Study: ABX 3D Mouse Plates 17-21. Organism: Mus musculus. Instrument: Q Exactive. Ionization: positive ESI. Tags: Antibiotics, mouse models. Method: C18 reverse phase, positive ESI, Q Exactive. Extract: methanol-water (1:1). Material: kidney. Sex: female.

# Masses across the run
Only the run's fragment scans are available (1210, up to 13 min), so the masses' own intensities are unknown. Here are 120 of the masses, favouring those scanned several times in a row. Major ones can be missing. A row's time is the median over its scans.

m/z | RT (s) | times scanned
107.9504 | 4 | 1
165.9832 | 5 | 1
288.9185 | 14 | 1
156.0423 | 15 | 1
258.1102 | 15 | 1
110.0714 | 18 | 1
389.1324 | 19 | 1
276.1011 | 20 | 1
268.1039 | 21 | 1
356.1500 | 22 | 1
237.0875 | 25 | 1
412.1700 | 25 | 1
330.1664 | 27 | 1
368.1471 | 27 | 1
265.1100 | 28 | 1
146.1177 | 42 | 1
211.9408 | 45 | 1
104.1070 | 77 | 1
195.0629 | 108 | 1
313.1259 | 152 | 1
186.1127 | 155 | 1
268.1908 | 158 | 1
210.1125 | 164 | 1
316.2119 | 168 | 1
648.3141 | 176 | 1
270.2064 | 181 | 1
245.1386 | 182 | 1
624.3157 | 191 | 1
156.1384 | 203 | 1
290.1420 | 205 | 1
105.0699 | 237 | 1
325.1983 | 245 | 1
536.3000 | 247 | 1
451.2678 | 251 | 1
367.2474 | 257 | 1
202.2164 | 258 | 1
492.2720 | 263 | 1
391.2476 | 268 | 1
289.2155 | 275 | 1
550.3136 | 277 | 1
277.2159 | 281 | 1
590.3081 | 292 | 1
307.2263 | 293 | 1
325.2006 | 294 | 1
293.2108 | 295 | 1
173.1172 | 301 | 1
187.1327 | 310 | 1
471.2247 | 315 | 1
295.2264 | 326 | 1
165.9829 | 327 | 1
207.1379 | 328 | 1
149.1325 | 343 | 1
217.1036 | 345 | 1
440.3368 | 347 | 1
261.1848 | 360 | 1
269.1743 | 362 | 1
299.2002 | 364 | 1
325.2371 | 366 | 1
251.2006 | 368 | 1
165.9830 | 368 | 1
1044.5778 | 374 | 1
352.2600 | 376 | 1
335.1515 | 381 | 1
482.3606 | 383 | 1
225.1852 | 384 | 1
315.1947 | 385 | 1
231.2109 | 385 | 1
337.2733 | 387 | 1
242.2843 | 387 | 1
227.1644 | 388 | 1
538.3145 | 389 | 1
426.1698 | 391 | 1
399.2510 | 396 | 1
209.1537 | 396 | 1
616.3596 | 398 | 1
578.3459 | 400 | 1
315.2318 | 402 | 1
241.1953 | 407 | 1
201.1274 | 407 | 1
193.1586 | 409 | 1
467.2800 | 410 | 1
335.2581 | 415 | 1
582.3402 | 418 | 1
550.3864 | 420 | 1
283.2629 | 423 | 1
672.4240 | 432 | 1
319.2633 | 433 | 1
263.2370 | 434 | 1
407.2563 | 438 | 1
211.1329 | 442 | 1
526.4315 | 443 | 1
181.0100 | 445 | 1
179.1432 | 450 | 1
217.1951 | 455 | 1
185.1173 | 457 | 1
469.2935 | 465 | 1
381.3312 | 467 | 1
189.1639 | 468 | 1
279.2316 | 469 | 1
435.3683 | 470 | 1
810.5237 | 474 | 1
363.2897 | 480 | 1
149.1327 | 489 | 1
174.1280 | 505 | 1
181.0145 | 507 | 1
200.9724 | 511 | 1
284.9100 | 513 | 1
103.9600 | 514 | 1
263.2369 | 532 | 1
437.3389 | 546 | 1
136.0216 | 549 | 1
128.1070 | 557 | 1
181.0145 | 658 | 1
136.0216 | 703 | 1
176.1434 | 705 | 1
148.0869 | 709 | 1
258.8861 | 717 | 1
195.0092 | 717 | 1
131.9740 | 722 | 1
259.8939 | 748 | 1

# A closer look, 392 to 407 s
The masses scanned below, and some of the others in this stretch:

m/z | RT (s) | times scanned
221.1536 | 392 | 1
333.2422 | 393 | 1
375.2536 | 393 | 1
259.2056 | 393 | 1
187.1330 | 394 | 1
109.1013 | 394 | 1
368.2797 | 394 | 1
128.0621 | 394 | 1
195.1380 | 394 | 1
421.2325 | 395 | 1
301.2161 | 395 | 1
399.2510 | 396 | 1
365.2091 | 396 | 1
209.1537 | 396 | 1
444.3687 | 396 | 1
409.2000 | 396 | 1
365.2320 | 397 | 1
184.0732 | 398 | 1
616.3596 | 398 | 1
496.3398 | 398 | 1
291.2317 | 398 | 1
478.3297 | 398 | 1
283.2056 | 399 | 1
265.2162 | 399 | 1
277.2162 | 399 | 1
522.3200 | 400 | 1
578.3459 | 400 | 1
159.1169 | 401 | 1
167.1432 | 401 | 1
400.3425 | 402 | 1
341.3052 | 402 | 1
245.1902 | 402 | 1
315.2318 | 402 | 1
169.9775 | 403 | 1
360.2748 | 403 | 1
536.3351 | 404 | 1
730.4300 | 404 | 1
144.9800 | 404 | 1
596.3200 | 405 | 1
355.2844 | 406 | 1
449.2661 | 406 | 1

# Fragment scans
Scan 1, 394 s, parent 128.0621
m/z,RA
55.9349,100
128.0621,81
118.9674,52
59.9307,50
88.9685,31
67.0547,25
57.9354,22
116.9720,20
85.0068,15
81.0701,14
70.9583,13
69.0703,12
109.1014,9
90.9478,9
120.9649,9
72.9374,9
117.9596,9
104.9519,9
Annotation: Unknown.

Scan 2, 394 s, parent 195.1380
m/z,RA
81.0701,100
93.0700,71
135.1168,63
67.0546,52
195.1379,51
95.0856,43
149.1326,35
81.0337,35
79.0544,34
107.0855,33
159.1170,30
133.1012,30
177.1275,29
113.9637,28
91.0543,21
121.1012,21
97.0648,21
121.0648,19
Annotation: The ion is C12H19O2+.
Annotated peaks:
  195.1379 precursor
  177.1275 C12H17O+
  159.1170 C12H15+
  149.1326 C11H17+
  135.1168 C10H15+
  133.1012 C10H13+
  121.1012 C9H13+
  121.0648 C8H9O+
  107.0855 C8H11+
  97.0648 C6H9O+
  95.0856 C7H11+
  93.0700 C7H9+
  91.0543 C7H7+
  81.0701 C6H9+
  81.0337 C5H5O+
  79.0544 C6H7+
  67.0546 C5H7+

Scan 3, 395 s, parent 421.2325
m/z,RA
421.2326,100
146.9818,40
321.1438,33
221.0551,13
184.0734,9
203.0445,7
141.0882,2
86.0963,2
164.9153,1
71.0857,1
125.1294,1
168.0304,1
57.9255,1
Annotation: Likely formula C18H39O7P ([M+Na]+, ion C18H39NaO7P+). Class: Organic phosphoric acids and derivatives.
Annotated peaks:
  421.2326 precursor
  321.1438 C12H27NaO6P+
  221.0551 C6H15NaO5P+
  203.0445 C6H13NaO4P+
  146.9818 C2H5NaO4P+
  141.0882 C6H14NaO2+
Candidates for C18H39O7P [M+Na]+, with the chance of each:
  Tri(butoxyethyl)phosphate, CCCCOCCOP(=O)(OCCOCCCC)OCCOCCCC: 0.17
  none of these: 0.83

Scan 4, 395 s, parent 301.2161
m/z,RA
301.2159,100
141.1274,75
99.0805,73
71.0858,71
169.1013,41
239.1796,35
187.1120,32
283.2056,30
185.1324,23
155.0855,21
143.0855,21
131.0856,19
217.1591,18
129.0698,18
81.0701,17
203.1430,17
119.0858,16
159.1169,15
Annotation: The ion is C20H29O2+.
Annotated peaks:
  301.2159 precursor
  283.2056 C20H27O+
  239.1796 C18H23+
  217.1591 C15H21O+
  203.1430 C14H19O+
  187.1120 C13H15O+
  185.1324 C14H17+
  169.1013 C13H13+
  159.1169 C12H15+
  155.0855 C12H11+
  143.0855 C11H11+
  141.1274 C9H17O+
  131.0856 C10H11+
  129.0698 C10H9+
  119.0858 C9H11+
  99.0805 C6H11O+
  81.0701 C6H9+
  71.0858 C5H11+

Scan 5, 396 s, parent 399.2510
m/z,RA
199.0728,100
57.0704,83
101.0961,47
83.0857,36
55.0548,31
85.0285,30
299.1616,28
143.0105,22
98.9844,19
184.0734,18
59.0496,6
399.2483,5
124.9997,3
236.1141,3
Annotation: Appears at about the same time as scan 3, and together they fit one molecule, C18H39O7P, as [M+Na]+ there and [M+H]+ here. Tri(butoxyethyl)phosphate, CCCCOCCOP(=O)(OCCOCCCC)OCCOCCCC; C18H39O7P, [M+H]+. No standard was run. Class: Organic phosphoric acids and derivatives.
Annotated peaks:
  399.2483 precursor
  299.1616 C12H28O6P+
  199.0728 C6H16O5P+
  143.0105 C2H8O5P+
  101.0961 C6H13O+
  98.9844 H4O4P+
  85.0285 C4H5O2+
  83.0857 C6H11+
  59.0496 C3H7O+
  57.0704 C4H9+
  55.0548 C4H7+
Candidates for C18H39O7P [M+H]+, with the chance of each:
  Tri(butoxyethyl)phosphate, CCCCOCCOP(=O)(OCCOCCCC)OCCOCCCC: 0.96
  none of these: 0.04

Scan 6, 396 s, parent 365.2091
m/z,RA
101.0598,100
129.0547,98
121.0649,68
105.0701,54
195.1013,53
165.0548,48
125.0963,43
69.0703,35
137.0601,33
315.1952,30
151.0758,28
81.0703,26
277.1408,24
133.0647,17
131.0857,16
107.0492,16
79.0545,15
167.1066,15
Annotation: Tentative composition C22H30NaO3+. A better scan would help confirm this.
Annotated peaks:
  315.1952 C20H27O3+
  195.1013 C11H15O3+
  167.1066 C10H15O2+
  165.0548 C9H9O3+
  151.0758 C9H11O2+
  137.0601 C8H9O2+
  133.0647 C9H9O+
  131.0857 C10H11+
  129.0547 C6H9O3+
  125.0963 C8H13O+
  121.0649 C8H9O+
  107.0492 C7H7O+
  105.0701 C8H9+
  101.0598 C5H9O2+
  81.0703 C6H9+
  79.0545 C6H7+
  69.0703 C5H9+
Candidates for C22H30O3 [M+Na]+, with the chance of each:
  megestrol, CC(=O)C1(O)CCC2C3C=C(C)C4=CC(=O)CCC4(C)C3CCC21C: 0.21
  none of these: 0.79

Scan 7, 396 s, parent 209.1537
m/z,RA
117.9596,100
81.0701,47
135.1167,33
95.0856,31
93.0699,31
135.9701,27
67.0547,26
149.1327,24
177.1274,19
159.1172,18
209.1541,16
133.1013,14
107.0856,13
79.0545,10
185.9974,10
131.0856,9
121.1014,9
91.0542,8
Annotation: Tentative composition C13H21O2+.
Annotated peaks:
  209.1541 precursor
  177.1274 C12H17O+
  159.1172 C12H15+
  149.1327 C11H17+
  135.1167 C10H15+
  133.1013 C10H13+
  131.0856 C10H11+
  121.1014 C9H13+
  107.0856 C8H11+
  95.0856 C7H11+
  93.0699 C7H9+
  91.0542 C7H7+
  81.0701 C6H9+
  79.0545 C6H7+
  67.0547 C5H7+

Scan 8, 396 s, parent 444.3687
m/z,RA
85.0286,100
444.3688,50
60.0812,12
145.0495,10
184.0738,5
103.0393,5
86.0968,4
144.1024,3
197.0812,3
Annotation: acylcarnitine; CAR 18:0;O; C25H49NO5; [M+H]+. Only the carbons, unsaturation and extra oxygens of the chain are known.
Annotated peaks:
  444.3688 precursor
  145.0495 C6H9O4+
  103.0393 C4H7O3+
  85.0286 C4H5O2+
  60.0812 C3H10N+

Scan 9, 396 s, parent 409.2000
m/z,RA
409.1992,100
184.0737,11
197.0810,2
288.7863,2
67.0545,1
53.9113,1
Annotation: Fragments with one fitting formula: 67.0545 C5H7+. Tentative formulas, best first: C25H29O5+, score 0.29.

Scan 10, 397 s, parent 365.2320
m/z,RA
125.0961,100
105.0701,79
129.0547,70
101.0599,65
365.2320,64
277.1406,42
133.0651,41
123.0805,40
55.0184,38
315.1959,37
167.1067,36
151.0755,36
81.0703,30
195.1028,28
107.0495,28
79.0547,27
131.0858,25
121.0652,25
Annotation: The ion is C21H33O5+.
Annotated peaks:
  365.2320 precursor
  315.1959 C20H27O3+
  167.1067 C10H15O2+
  151.0755 C9H11O2+
  133.0651 C9H9O+
  131.0858 C10H11+
  129.0547 C6H9O3+
  125.0961 C8H13O+
  123.0805 C8H11O+
  121.0652 C8H9O+
  107.0495 C7H7O+
  105.0701 C8H9+
  101.0599 C5H9O2+
  81.0703 C6H9+
  79.0547 C6H7+
  55.0184 C3H3O+

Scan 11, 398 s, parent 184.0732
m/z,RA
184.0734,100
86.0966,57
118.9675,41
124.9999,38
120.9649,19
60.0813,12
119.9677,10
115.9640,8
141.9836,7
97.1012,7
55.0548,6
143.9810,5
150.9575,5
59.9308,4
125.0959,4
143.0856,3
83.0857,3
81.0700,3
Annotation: Phosphocholine, C[N+](C)(C)CCOP(=O)([O-])O; C5H15NO4P, [M]+. No standard was run. A better scan would help confirm this.
Annotated peaks:
  184.0734 precursor
  124.9999 C2H6O4P+
  86.0966 C5H12N+
  60.0813 C3H10N+ protonated trimethylamine
  55.0548 C4H7+
Candidates for C5H14NO4P [M]+, with the chance of each:
  Phosphocholine, C[N+](C)(C)CCOP(=O)([O-])O: 0.90
  none of these: 0.10

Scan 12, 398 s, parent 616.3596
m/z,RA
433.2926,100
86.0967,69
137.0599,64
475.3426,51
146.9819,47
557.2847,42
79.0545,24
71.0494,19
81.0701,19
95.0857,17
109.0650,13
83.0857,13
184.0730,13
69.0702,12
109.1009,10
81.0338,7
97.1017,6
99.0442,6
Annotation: The ion is C29H56NNaO9P+. Class: Glycerophospholipids. A better scan would help confirm this.
Annotated peaks:
  557.2847 C26H47NaO9P+
  433.2926 C24H42NaO5+
  146.9819 C2H5NaO4P+
  137.0599 C8H9O2+
  109.1009 C8H13+
  109.0650 C7H9O+
  99.0442 C5H7O2+
  97.1017 C7H13+
  95.0857 C7H11+
  86.0967 C5H12N+
  83.0857 C6H11+
  81.0701 C6H9+
  81.0338 C5H5O+
  79.0545 C6H7+
  71.0494 C4H7O+
  69.0702 C5H9+

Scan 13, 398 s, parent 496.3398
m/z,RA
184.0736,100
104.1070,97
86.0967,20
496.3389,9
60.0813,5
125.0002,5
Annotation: LPC 16:0, C24H50NO7P, [M+H]+; lysophosphatidylcholine by its class-specific fragments.
Annotated peaks:
  496.3389 precursor
  184.0736 C5H15NO4P+
  125.0002 C2H6O4P+
  104.1070 C5H14NO+
  86.0967 C5H12N+
  60.0813 C3H10N+

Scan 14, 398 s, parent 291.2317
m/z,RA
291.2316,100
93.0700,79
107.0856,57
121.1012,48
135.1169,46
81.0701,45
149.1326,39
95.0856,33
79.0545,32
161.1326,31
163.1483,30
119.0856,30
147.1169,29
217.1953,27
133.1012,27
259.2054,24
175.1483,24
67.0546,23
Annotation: The ion is C19H31O2+. Class: Fatty Acyls.
Annotated peaks:
  291.2316 precursor
  259.2054 C18H27O+
  217.1953 C16H25+
  175.1483 C13H19+
  163.1483 C12H19+
  161.1326 C12H17+
  149.1326 C11H17+
  147.1169 C11H15+
  135.1169 C10H15+
  133.1012 C10H13+
  121.1012 C9H13+
  119.0856 C9H11+
  107.0856 C8H11+
  95.0856 C7H11+
  93.0700 C7H9+
  81.0701 C6H9+
  79.0545 C6H7+
  67.0546 C5H7+

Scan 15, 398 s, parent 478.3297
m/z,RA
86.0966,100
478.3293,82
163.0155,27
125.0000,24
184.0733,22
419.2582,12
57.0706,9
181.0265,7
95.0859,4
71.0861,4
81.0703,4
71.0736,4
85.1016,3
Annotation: Elutes with scan 13, and together they fit one molecule, C24H50NO7P, as [M+H]+ there and [M+H-H2O]+ here. A weak lead: LPC 16:0, C24H50NO7P, [M+H-H2O]+.
Annotated peaks:
  478.3293 precursor
  184.0733 C5H15NO4P+
  181.0265 C5H10O5P+
  163.0155 C5H8O4P+
  125.0000 C2H6O4P+
  95.0859 C7H11+
  86.0966 C5H12N+
  71.0861 C5H11+
  57.0706 C4H9+

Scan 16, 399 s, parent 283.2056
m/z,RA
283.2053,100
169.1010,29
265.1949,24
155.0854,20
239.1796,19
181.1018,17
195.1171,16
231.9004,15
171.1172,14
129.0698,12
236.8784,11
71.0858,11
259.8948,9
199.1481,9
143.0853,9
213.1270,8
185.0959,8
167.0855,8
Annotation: The ion is C20H27O+.
Annotated peaks:
  283.2053 precursor
  265.1949 C20H25+
  239.1796 C18H23+
  213.1270 C15H17O+
  199.1481 C15H19+
  195.1171 C15H15+
  185.0959 C13H13O+
  181.1018 C14H13+
  171.1172 C13H15+
  169.1010 C13H13+
  167.0855 C13H11+
  155.0854 C12H11+
  143.0853 C11H11+
  129.0698 C10H9+
  71.0858 C5H11+

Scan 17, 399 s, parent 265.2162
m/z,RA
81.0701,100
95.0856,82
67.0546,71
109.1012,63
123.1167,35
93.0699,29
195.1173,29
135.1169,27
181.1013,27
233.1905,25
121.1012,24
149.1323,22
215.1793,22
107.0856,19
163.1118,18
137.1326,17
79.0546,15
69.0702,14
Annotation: The ion is C17H29O2+.
Annotated peaks:
  233.1905 C16H25O+
  215.1793 C16H23+
  163.1118 C11H15O+
  149.1323 C11H17+
  137.1326 C10H17+
  135.1169 C10H15+
  123.1167 C9H15+
  121.1012 C9H13+
  109.1012 C8H13+
  107.0856 C8H11+
  95.0856 C7H11+
  93.0699 C7H9+
  81.0701 C6H9+
  79.0546 C6H7+
  69.0702 C5H9+
  67.0546 C5H7+

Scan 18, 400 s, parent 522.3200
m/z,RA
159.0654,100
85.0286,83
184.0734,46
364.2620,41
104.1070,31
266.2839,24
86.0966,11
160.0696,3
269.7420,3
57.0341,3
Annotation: A weak lead: PE O-20:2;O, C25H48NO8P, [M+H]+.
Annotated peaks:
  364.2620 C18H39NO4P+
  266.2839 C18H36N+
  184.0734 C5H15NO4P+
  159.0654 C7H11O4+
  104.1070 C5H14NO+
  86.0966 C5H12N+
  85.0286 C4H5O2+

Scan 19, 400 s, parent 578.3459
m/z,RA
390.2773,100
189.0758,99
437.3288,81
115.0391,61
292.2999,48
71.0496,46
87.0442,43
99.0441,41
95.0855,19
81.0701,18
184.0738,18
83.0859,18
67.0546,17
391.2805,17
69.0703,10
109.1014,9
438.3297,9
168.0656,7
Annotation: Tentative composition C28H53NO9P+.
Annotated peaks:
  390.2773 C20H41NO4P+
  292.2999 C20H38N+
  189.0758 C8H13O5+
  184.0738 C5H15NO4P+
  168.0656 C8H10NO3+
  115.0391 C5H7O3+
  109.1014 C8H13+
  99.0441 C5H7O2+
  95.0855 C7H11+
  87.0442 C4H7O2+
  83.0859 C6H11+
  81.0701 C6H9+
  71.0496 C4H7O+
  69.0703 C5H9+
  67.0546 C5H7+

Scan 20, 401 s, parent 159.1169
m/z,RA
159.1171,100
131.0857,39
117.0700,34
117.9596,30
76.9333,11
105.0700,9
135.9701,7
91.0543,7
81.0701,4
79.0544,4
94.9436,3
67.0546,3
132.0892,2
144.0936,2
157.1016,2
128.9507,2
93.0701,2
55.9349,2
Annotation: The ion is C12H15+.
Annotated peaks:
  159.1171 precursor
  131.0857 C10H11+
  117.0700 C9H9+
  105.0700 C8H9+
  93.0701 C7H9+
  91.0543 C7H7+
  81.0701 C6H9+
  79.0544 C6H7+
  67.0546 C5H7+

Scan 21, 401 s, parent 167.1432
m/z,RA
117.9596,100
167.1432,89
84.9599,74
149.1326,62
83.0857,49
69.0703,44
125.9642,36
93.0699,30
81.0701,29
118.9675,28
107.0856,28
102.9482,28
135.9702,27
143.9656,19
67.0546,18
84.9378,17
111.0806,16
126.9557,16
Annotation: The ion is C11H19O+.

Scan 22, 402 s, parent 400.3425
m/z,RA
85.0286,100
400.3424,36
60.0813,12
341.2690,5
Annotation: The ion is C23H46NO4+. Class: Fatty Acyls.
Annotated peaks:
  400.3424 precursor
  341.2690 C20H37O4+
  85.0286 C4H5O2+
  60.0813 C3H10N+

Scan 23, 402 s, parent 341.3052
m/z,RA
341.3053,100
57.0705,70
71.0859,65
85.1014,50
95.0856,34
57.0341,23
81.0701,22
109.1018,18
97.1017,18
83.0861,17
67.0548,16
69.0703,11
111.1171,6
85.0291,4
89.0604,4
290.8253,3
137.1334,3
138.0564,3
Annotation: The ion is C21H41O3+. Class: Glycerolipids.
Annotated peaks:
  341.3053 precursor
  137.1334 C10H17+
  111.1171 C8H15+
  109.1018 C8H13+
  97.1017 C7H13+
  95.0856 C7H11+
  85.1014 C6H13+
  85.0291 C4H5O2+
  83.0861 C6H11+
  81.0701 C6H9+
  71.0859 C5H11+
  69.0703 C5H9+
  67.0548 C5H7+
  57.0705 C4H9+
  57.0341 C3H5O+

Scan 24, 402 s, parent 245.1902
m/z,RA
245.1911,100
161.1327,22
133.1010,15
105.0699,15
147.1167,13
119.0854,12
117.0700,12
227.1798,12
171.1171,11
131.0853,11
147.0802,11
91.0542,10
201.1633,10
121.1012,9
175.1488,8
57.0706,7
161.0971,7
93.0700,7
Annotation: The ion is C17H25O+.
Annotated peaks:
  245.1911 precursor
  227.1798 C17H23+
  201.1633 C15H21+
  175.1488 C13H19+
  171.1171 C13H15+
  161.1327 C12H17+
  161.0971 C11H13O+
  147.1167 C11H15+
  147.0802 C10H11O+
  133.1010 C10H13+
  131.0853 C10H11+
  121.1012 C9H13+
  119.0854 C9H11+
  117.0700 C9H9+
  105.0699 C8H9+
  93.0700 C7H9+
  91.0542 C7H7+
  57.0706 C4H9+

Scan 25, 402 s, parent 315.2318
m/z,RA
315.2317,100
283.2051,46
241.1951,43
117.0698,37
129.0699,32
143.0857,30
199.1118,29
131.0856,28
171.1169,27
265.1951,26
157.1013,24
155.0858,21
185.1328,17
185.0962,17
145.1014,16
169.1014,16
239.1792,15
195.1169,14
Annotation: The ion is C21H31O2+.
Annotated peaks:
  315.2317 precursor
  283.2051 C20H27O+
  265.1951 C20H25+
  241.1951 C18H25+
  239.1792 C18H23+
  199.1118 C14H15O+
  185.1328 C14H17+
  185.0962 C13H13O+
  171.1169 C13H15+
  169.1014 C13H13+
  157.1013 C12H13+
  155.0858 C12H11+
  145.1014 C11H13+
  143.0857 C11H11+
  131.0856 C10H11+
  129.0699 C10H9+
  117.0698 C9H9+

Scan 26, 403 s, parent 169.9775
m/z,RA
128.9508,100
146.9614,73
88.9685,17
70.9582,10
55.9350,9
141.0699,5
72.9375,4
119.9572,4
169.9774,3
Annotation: Likely inorganic or metal-containing ion.

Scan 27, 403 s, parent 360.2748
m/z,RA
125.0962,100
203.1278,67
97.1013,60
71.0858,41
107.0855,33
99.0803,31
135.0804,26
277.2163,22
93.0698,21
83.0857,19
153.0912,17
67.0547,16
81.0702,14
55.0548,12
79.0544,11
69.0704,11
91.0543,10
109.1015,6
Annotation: Tentative composition C19H38NO5+.
Annotated peaks:
  277.2163 C18H29O2+
  203.1278 C10H19O4+
  153.0912 C9H13O2+
  135.0804 C9H11O+
  125.0962 C8H13O+
  109.1015 C8H13+
  107.0855 C8H11+
  99.0803 C6H11O+
  97.1013 C7H13+
  93.0698 C7H9+
  91.0543 C7H7+
  83.0857 C6H11+
  81.0702 C6H9+
  79.0544 C6H7+
  71.0858 C5H11+
  69.0704 C5H9+
  67.0547 C5H7+
  55.0548 C4H7+

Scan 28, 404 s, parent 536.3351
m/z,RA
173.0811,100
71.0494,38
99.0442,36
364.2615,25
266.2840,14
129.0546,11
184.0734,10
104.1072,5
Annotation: The ion is C26H51NO8P+. Class: Glycerophospholipids.
Annotated peaks:
  364.2615 C18H39NO4P+
  266.2840 C18H36N+
  184.0734 C5H15NO4P+
  173.0811 C8H13O4+
  129.0546 C6H9O3+
  104.1072 C5H14NO+
  99.0442 C5H7O2+
  71.0494 C4H7O+

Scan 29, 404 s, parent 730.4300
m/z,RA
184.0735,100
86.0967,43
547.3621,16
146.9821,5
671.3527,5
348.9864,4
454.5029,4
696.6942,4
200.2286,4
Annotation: Tentative composition C35H66NNaO11P+. Class: Glycerophospholipids.
Annotated peaks:
  671.3527 C32H57NaO11P+
  146.9821 C2H5NaO4P+
  86.0967 C5H12N+

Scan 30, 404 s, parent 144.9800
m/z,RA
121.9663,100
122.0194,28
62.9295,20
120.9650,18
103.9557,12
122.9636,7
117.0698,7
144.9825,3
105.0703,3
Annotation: Likely inorganic or metal-containing ion.

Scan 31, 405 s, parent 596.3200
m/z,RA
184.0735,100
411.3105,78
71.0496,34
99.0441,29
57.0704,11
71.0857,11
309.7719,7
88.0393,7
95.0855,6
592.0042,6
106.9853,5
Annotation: A weak lead: PS 21:1;O, C27H50NO11P, [M+H]+.
Annotated peaks:
  411.3105 C24H43O5+
  184.0735 C5H15NO4P+
  99.0441 C5H7O2+
  95.0855 C7H11+
  88.0393 C3H6NO2+
  71.0857 C5H11+
  71.0496 C4H7O+
  57.0704 C4H9+

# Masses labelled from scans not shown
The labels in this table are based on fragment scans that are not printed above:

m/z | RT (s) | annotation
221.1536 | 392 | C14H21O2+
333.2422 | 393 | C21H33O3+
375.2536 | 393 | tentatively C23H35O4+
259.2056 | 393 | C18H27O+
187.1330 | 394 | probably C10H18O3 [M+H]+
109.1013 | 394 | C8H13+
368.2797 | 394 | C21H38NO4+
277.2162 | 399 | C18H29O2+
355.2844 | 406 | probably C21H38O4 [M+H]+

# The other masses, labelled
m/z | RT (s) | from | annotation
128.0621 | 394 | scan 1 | unassigned
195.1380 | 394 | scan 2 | C12H19O2+
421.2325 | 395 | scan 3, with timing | probably [M+Na]+ of the molecule that gives 399.2510 (Tri(butoxyethyl)phosphate), usually a lab contaminant
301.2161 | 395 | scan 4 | C20H29O2+
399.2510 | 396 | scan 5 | Tri(butoxyethyl)phosphate, C18H39O7P [M+H]+, usually a lab contaminant
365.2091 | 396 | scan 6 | tentatively C22H30NaO3+
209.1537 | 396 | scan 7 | tentatively C13H21O2+
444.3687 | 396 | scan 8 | CAR 18:0;O, C25H49NO5 [M+H]+
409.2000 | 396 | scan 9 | unassigned
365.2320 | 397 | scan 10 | C21H33O5+
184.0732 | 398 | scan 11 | likely Phosphocholine, C5H15NO4P [M]+
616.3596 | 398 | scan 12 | probably C29H56NNaO9P+
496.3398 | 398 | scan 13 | LPC 16:0, C24H50NO7P [M+H]+
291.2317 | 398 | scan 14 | C19H31O2+
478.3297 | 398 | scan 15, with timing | probably [M+H-H2O]+ of the molecule that gives 496.3398 (LPC 16:0)
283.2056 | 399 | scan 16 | C20H27O+
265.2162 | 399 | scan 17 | C17H29O2+
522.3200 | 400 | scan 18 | tentatively PE O-20:2;O, C25H48NO8P [M+H]+
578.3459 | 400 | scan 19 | tentatively C28H53NO9P+
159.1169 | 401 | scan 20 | C12H15+
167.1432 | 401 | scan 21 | probably C11H19O+
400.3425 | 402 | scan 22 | C23H46NO4+
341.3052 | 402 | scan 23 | C21H41O3+
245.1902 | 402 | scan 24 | C17H25O+
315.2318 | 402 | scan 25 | C21H31O2+
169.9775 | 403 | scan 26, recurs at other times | probably an inorganic or metal-containing ion (perhaps background, or a peak's tail)
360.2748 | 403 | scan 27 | tentatively C19H38NO5+
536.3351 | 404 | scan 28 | C26H51NO8P+
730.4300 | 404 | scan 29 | tentatively C35H66NNaO11P+
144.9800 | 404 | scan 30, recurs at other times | probably an inorganic or metal-containing ion (perhaps background, or a peak's tail)
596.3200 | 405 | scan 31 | tentatively PS 21:1;O, C27H50NO11P [M+H]+
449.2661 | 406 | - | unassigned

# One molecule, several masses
- At 396 s, 2 masses probably come from one molecule, Tri(butoxyethyl)phosphate (C18H39O7P), usually a lab contaminant: 399.2510 [M+H]+ and 421.2325 [M+Na]+.
- At 398 s, 2 masses probably come from one molecule, LPC 16:0 (C24H50NO7P): 496.3398 [M+H]+ and 478.3297 [M+H-H2O]+.